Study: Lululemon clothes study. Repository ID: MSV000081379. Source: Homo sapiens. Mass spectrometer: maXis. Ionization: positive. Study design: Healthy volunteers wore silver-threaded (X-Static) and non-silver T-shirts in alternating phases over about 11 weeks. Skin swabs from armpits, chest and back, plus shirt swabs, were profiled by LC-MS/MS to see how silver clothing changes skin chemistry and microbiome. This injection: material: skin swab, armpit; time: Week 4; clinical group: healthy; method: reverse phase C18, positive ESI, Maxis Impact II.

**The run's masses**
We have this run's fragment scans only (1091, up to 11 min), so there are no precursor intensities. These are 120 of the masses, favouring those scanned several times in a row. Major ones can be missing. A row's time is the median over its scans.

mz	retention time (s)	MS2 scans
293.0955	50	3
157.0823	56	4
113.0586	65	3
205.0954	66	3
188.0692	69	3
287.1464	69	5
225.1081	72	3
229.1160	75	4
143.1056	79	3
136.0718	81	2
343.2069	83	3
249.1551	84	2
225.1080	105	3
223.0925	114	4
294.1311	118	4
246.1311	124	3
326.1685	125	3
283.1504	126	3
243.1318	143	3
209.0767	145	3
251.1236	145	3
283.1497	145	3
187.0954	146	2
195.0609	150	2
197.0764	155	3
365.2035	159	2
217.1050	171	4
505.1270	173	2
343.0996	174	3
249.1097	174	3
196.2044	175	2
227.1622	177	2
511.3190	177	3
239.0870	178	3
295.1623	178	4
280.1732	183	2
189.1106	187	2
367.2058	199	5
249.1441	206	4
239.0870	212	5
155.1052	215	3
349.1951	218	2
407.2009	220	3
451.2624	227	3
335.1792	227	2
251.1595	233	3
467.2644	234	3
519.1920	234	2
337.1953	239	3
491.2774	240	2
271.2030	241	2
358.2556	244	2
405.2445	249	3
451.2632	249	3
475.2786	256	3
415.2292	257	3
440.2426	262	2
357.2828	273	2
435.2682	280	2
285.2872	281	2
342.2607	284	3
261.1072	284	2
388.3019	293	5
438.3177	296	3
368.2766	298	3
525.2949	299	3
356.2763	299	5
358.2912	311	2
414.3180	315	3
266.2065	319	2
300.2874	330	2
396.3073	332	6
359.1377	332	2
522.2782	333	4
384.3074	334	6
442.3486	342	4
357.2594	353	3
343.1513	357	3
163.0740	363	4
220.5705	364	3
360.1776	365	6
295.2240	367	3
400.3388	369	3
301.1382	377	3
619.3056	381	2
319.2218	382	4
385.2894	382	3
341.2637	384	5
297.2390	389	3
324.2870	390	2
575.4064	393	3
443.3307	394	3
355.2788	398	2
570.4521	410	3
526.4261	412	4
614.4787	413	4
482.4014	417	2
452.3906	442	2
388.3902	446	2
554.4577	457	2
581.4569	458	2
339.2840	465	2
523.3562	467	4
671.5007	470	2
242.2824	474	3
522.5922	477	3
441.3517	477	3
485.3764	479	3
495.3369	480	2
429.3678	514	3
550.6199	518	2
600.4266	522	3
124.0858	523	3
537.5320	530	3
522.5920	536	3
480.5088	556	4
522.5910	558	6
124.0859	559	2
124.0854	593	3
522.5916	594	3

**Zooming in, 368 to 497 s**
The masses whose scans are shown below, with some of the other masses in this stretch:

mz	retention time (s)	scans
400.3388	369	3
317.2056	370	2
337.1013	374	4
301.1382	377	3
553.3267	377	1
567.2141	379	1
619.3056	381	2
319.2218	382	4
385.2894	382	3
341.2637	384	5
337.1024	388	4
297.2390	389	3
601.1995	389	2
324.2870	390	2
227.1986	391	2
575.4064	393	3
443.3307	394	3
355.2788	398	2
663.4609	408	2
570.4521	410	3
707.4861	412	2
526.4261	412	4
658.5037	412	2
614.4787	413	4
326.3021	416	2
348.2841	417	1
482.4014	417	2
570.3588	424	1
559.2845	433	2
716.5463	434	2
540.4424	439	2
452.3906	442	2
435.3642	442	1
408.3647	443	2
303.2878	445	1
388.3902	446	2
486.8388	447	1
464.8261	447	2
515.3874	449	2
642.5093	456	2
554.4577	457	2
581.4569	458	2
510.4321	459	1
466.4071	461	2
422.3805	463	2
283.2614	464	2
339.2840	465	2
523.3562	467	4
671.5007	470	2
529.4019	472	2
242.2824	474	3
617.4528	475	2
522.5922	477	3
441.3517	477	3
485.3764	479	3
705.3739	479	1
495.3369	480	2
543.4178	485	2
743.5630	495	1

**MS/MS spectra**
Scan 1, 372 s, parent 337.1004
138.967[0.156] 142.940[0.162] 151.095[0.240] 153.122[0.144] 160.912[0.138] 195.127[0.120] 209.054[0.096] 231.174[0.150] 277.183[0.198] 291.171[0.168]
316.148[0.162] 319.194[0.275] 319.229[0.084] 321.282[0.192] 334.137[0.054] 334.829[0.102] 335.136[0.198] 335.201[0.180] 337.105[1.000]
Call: Ion formula probably C18H18NaO5+. This ion alone may not settle the call.

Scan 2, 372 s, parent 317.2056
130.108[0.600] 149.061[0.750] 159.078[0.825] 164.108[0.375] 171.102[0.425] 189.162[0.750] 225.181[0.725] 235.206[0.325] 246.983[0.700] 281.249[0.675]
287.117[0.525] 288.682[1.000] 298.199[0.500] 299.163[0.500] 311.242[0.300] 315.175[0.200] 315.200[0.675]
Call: Ion formula probably C18H30NaO3+. This ion alone may not settle the call.

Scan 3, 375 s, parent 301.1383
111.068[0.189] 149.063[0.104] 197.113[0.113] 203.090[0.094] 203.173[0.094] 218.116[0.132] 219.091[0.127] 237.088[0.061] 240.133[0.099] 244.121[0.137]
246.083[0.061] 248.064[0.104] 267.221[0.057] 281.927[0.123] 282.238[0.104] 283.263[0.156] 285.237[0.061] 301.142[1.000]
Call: Ion formula probably C16H22NaO4+. This scan alone may not settle the call.

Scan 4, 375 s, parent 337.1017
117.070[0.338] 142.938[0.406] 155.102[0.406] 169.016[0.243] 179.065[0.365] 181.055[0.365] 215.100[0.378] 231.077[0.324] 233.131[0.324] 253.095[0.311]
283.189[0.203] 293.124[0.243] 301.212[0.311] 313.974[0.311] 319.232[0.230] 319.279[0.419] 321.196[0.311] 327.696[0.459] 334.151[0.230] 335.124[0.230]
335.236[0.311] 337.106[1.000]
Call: Ion formula probably C18H18NaO5+. This ion alone may not settle the call. Much of the strong signal is not assigned to this ion.

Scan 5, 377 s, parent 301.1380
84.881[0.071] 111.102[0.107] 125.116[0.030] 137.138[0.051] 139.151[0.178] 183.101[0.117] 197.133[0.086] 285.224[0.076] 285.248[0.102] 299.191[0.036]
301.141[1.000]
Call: Ion formula probably C16H22NaO4+. This scan alone may not settle the call.

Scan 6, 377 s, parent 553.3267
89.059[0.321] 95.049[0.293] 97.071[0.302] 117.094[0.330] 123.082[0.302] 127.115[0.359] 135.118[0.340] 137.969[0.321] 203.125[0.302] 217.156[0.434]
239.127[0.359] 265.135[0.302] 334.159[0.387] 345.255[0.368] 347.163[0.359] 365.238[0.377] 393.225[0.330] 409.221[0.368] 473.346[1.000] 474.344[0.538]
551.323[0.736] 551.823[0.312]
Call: Low-mass fragments fit 135.118 C10H15+, 89.059 C4H9O2+. No confident formula. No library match.

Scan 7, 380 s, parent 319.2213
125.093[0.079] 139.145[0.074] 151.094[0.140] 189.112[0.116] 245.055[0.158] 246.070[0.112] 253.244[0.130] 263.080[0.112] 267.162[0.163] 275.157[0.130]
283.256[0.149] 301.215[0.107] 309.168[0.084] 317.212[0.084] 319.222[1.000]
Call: The ion is C18H32NaO3+. This ion alone may not settle the call.

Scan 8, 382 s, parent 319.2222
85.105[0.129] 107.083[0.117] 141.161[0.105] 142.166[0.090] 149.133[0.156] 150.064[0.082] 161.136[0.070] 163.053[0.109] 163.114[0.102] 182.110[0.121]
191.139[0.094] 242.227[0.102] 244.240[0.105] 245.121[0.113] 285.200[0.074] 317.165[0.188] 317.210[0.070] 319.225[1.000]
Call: The ion is C18H32NaO3+. This ion alone may not settle the call.

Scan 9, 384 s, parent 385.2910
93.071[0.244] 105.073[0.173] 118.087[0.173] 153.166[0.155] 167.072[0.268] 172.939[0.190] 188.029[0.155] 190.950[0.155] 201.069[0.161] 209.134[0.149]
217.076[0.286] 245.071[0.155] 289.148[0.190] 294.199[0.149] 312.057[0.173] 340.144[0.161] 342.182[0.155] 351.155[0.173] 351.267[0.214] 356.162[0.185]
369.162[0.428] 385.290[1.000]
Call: Low-mass fragments fit 153.166 C11H21+, 118.087 C5H12NO2+, 93.071 C7H9+. No confident formula. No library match.

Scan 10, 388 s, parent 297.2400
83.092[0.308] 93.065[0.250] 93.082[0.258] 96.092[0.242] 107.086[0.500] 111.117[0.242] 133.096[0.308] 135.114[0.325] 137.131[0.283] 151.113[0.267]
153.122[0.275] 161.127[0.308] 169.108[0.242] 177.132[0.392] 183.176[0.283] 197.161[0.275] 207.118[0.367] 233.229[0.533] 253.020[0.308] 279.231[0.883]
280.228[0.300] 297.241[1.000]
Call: Ion formula probably C18H33O3+. Much of the strong signal is not assigned to this ion.

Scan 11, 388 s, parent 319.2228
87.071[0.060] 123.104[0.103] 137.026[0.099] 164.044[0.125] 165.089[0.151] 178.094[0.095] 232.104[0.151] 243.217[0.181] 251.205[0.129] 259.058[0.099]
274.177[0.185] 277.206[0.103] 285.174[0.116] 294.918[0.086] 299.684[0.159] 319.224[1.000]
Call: Ion formula probably C20H31O3+. This scan alone may not settle the call. Much of the strong signal is not assigned to this ion.

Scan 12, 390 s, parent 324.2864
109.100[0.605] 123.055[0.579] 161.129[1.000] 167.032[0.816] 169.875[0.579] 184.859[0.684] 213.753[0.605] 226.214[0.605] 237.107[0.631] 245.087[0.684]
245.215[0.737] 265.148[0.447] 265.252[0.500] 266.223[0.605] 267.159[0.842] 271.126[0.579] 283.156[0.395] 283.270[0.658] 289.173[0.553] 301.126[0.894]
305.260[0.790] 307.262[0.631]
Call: Ion formula probably C20H38NO2+. This scan alone may not settle the call.

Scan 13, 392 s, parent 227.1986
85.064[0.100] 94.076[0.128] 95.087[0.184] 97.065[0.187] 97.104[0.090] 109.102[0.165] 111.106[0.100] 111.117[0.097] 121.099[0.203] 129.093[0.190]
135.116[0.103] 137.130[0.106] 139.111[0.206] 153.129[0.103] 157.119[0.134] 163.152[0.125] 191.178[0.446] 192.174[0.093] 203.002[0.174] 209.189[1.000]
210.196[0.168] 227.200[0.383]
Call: [M+H]+ of C14H26O2; a weak lead is delta-Tetradecalactone, CCCCCCCCCC1CCCC(=O)O1 or something close to it. Confidence 0.50.
Peak assignments:
- 85.064 C5H9O+
- 95.087 C7H11+
- 97.065 C6H9O+
- 109.102 C8H13+
- 111.117 C8H15+
- 129.093 C7H13O2+ loss of C7H14
- 139.111 C9H15O+ loss of C5H12O
- 153.129 C10H17O+ loss of C4H10O
- 191.178 C14H23+ loss of 2 H2O
- 209.189 C14H25O+ loss of H2O
- 227.200 C14H27O2+ precursor
Candidates for C14H26O2 [M+H]+, with the chance of each:
- delta-Tetradecalactone, CCCCCCCCCC1CCCC(=O)O1 36%
- gamma-Tetradecalactone, CCCCCCCCCCC1CCC(=O)O1 7%
- 8-heptyloxocan-2-one, CCCCCCCC1CCCCCC(=O)O1 4%
- other 53%

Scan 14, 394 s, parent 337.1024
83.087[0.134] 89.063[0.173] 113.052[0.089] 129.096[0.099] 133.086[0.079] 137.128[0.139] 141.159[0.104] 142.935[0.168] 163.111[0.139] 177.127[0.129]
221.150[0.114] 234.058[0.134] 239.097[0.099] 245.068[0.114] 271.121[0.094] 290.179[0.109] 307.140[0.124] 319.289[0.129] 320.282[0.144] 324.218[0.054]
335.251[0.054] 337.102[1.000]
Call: Ion formula probably C18H18NaO5+. This ion alone may not settle the call. Much of the strong signal is not assigned to this ion.

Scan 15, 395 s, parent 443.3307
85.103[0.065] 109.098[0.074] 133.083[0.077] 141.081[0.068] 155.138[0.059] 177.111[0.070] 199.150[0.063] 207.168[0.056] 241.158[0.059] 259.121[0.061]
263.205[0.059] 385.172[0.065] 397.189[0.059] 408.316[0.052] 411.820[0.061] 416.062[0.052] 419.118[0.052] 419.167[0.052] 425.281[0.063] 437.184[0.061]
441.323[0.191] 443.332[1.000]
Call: Ion formula probably C23H48NaO6+. This ion alone may not settle the call.

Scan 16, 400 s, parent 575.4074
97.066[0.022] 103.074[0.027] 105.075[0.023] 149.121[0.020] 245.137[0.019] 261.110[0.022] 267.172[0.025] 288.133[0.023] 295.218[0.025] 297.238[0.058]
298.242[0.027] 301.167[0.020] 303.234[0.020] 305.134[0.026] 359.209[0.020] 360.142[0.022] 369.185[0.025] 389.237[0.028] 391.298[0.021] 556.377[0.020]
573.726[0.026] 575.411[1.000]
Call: Ion formula probably C29H60NaO9+. This ion alone may not settle the call.

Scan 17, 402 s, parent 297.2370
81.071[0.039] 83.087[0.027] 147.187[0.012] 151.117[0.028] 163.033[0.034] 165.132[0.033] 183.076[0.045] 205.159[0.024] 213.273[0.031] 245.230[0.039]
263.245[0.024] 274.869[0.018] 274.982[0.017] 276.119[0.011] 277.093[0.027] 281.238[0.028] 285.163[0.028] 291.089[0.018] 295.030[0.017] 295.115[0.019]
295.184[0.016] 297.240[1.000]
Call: Ion formula probably C16H34NaO3+. This ion alone may not settle the call.

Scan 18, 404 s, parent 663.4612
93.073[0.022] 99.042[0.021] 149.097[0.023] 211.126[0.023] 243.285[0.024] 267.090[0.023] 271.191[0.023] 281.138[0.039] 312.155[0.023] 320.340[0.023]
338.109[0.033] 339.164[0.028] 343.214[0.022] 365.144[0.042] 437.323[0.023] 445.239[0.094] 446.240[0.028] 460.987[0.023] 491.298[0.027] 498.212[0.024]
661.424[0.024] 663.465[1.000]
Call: Ion formula probably C33H68NaO11+. This ion alone may not settle the call.

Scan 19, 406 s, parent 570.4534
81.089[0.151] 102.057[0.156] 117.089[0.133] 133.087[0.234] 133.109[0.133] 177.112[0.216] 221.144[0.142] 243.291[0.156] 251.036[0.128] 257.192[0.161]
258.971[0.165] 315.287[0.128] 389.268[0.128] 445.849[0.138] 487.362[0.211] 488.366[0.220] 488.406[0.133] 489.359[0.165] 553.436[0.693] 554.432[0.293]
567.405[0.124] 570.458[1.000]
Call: The ion is C29H64NO9+. Confidence 0.94. Class: Organooxygen compounds. This scan alone may not settle the call.
Peak assignments:
- 133.087 C6H13O3+
- 177.112 C8H17O4+
- 257.192 C18H25O+
- 553.436 C29H61O9+ loss of NH3
- 554.432 C28H60NO9+ loss of CH4
- 570.458 C29H64NO9+ precursor

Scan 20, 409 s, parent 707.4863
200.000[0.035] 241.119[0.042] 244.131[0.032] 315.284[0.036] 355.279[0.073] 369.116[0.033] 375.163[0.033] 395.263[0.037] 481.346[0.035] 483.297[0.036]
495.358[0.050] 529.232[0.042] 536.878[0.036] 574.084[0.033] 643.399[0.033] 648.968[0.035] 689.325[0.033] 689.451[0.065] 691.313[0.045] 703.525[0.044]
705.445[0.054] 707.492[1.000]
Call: Ion formula probably C35H72NaO12+. This ion alone may not settle the call.

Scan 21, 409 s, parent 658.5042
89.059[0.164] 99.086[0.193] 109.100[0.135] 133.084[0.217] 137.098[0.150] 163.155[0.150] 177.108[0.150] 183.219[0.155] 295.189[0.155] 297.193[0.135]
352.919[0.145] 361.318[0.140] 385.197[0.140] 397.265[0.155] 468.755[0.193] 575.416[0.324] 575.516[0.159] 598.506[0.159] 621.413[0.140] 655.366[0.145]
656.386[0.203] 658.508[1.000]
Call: Ion formula probably C33H72NO11+. This scan alone may not settle the call.

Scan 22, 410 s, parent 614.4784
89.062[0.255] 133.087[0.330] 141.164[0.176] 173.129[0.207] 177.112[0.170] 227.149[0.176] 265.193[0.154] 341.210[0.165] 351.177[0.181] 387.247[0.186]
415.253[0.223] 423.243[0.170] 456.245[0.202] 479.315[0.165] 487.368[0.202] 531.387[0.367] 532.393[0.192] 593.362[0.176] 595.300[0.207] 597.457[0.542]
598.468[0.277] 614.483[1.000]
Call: Ion formula probably C31H68NO10+. This scan alone may not settle the call.

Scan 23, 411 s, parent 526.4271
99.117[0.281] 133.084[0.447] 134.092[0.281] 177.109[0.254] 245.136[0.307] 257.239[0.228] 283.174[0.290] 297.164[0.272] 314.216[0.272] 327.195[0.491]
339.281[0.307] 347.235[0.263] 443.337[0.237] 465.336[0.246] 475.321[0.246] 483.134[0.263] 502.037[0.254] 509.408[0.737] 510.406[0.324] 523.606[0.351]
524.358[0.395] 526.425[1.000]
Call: Ion formula probably C27H60NO8+. This scan alone may not settle the call. Much of the strong signal is not assigned to this ion.

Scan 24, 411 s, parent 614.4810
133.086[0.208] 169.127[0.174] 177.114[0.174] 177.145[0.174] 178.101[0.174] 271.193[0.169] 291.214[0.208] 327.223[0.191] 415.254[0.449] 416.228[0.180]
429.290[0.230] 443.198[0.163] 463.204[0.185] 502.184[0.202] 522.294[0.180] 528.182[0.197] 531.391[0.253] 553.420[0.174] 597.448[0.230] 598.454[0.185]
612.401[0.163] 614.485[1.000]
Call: Ion formula probably C31H68NO10+. This scan alone may not settle the call.

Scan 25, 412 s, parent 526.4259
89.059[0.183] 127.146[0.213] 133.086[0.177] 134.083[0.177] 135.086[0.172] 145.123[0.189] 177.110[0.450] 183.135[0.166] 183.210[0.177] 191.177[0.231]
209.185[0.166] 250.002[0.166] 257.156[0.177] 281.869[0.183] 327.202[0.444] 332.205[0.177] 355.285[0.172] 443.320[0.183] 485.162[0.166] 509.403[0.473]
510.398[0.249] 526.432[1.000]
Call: Ion formula probably C27H60NO8+. This scan alone may not settle the call.

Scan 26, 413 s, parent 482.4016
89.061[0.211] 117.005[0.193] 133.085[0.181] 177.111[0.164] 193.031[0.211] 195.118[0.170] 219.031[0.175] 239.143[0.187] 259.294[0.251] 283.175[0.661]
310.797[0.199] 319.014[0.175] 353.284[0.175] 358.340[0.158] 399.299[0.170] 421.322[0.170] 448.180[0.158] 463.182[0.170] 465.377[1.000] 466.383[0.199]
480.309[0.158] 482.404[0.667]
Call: Ion formula probably C25H56NO7+. This scan alone may not settle the call.

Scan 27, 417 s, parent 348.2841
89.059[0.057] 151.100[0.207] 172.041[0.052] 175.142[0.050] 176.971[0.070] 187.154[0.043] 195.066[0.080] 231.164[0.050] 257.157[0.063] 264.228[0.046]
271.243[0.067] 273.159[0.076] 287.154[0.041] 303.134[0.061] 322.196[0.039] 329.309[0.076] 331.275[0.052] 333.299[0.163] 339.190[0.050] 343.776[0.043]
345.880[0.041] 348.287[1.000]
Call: The ion is C20H39NNaO2+. This ion alone may not settle the call.

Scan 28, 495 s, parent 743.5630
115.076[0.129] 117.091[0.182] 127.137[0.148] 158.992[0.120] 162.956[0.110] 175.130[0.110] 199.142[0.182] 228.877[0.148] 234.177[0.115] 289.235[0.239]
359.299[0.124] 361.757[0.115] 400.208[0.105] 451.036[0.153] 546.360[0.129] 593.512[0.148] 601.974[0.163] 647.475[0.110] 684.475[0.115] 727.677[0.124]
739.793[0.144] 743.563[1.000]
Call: Ion formula probably C42H80O8P+. This scan alone may not settle the call.

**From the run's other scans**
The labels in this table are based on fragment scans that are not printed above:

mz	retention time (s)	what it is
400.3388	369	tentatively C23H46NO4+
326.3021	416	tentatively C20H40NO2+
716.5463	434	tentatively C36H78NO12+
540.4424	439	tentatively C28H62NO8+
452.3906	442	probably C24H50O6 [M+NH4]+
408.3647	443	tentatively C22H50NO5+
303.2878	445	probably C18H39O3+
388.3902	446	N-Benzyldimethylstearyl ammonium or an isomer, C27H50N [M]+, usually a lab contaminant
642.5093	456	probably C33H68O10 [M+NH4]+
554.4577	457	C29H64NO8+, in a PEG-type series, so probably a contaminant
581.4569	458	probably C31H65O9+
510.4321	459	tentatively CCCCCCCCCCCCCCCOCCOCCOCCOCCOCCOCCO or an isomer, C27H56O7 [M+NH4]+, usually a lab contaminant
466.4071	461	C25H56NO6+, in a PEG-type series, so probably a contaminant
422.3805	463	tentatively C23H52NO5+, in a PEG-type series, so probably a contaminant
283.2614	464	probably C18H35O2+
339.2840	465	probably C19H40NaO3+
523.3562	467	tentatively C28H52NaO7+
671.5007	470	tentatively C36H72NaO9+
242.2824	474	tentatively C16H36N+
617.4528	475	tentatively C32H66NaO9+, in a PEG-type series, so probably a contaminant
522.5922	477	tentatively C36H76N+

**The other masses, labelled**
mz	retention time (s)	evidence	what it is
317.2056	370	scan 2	tentatively C18H30NaO3+
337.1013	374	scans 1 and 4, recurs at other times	tentatively C18H18NaO5+ (perhaps background, or a peak's tail)
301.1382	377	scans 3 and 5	tentatively C16H22NaO4+
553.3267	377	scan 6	unknown
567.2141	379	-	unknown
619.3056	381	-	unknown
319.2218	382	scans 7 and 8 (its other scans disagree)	probably C18H32NaO3+
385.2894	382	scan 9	unknown
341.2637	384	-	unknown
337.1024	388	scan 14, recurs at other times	tentatively C18H18NaO5+ (the spectrum may be mixed) (perhaps background, or a peak's tail)
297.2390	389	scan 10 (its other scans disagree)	tentatively C18H33O3+ (the spectrum may be mixed)
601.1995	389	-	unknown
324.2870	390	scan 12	tentatively C20H38NO2+
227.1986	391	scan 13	tentatively delta-Tetradecalactone or an isomer, C14H26O2 [M+H]+
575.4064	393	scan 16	tentatively C29H60NaO9+
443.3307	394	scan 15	tentatively C23H48NaO6+
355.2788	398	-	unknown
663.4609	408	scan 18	tentatively C33H68NaO11+
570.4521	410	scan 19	probably C29H64NO9+, in a PEG-type series, so probably a contaminant
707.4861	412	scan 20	tentatively C35H72NaO12+
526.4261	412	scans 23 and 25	tentatively C27H60NO8+ (the spectrum may be mixed), in a PEG-type series, so probably a contaminant
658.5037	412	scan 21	tentatively C33H72NO11+, in a PEG-type series, so probably a contaminant
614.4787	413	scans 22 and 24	tentatively C31H68NO10+, in a PEG-type series, so probably a contaminant
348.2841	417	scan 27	probably C20H39NNaO2+
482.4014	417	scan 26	tentatively C25H56NO7+, in a PEG-type series, so probably a contaminant
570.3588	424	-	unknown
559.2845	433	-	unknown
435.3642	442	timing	probably [M+H]+ of the molecule that gives 452.3906 (C24H50O6)
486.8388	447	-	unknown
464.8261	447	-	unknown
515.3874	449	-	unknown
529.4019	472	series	probably an ethoxylated polymer, one of a series 44.026 Da apart in neutral mass
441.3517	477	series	probably an ethoxylated polymer, one of a series 44.026 Da apart in neutral mass
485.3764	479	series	probably an ethoxylated polymer, one of a series 44.026 Da apart in neutral mass
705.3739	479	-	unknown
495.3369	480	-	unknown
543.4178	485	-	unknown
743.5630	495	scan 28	tentatively C42H80O8P+

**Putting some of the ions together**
- At 442 s, 2 masses probably come from one molecule, C24H50O6: 452.3906 [M+NH4]+ and 435.3642 [M+H]+.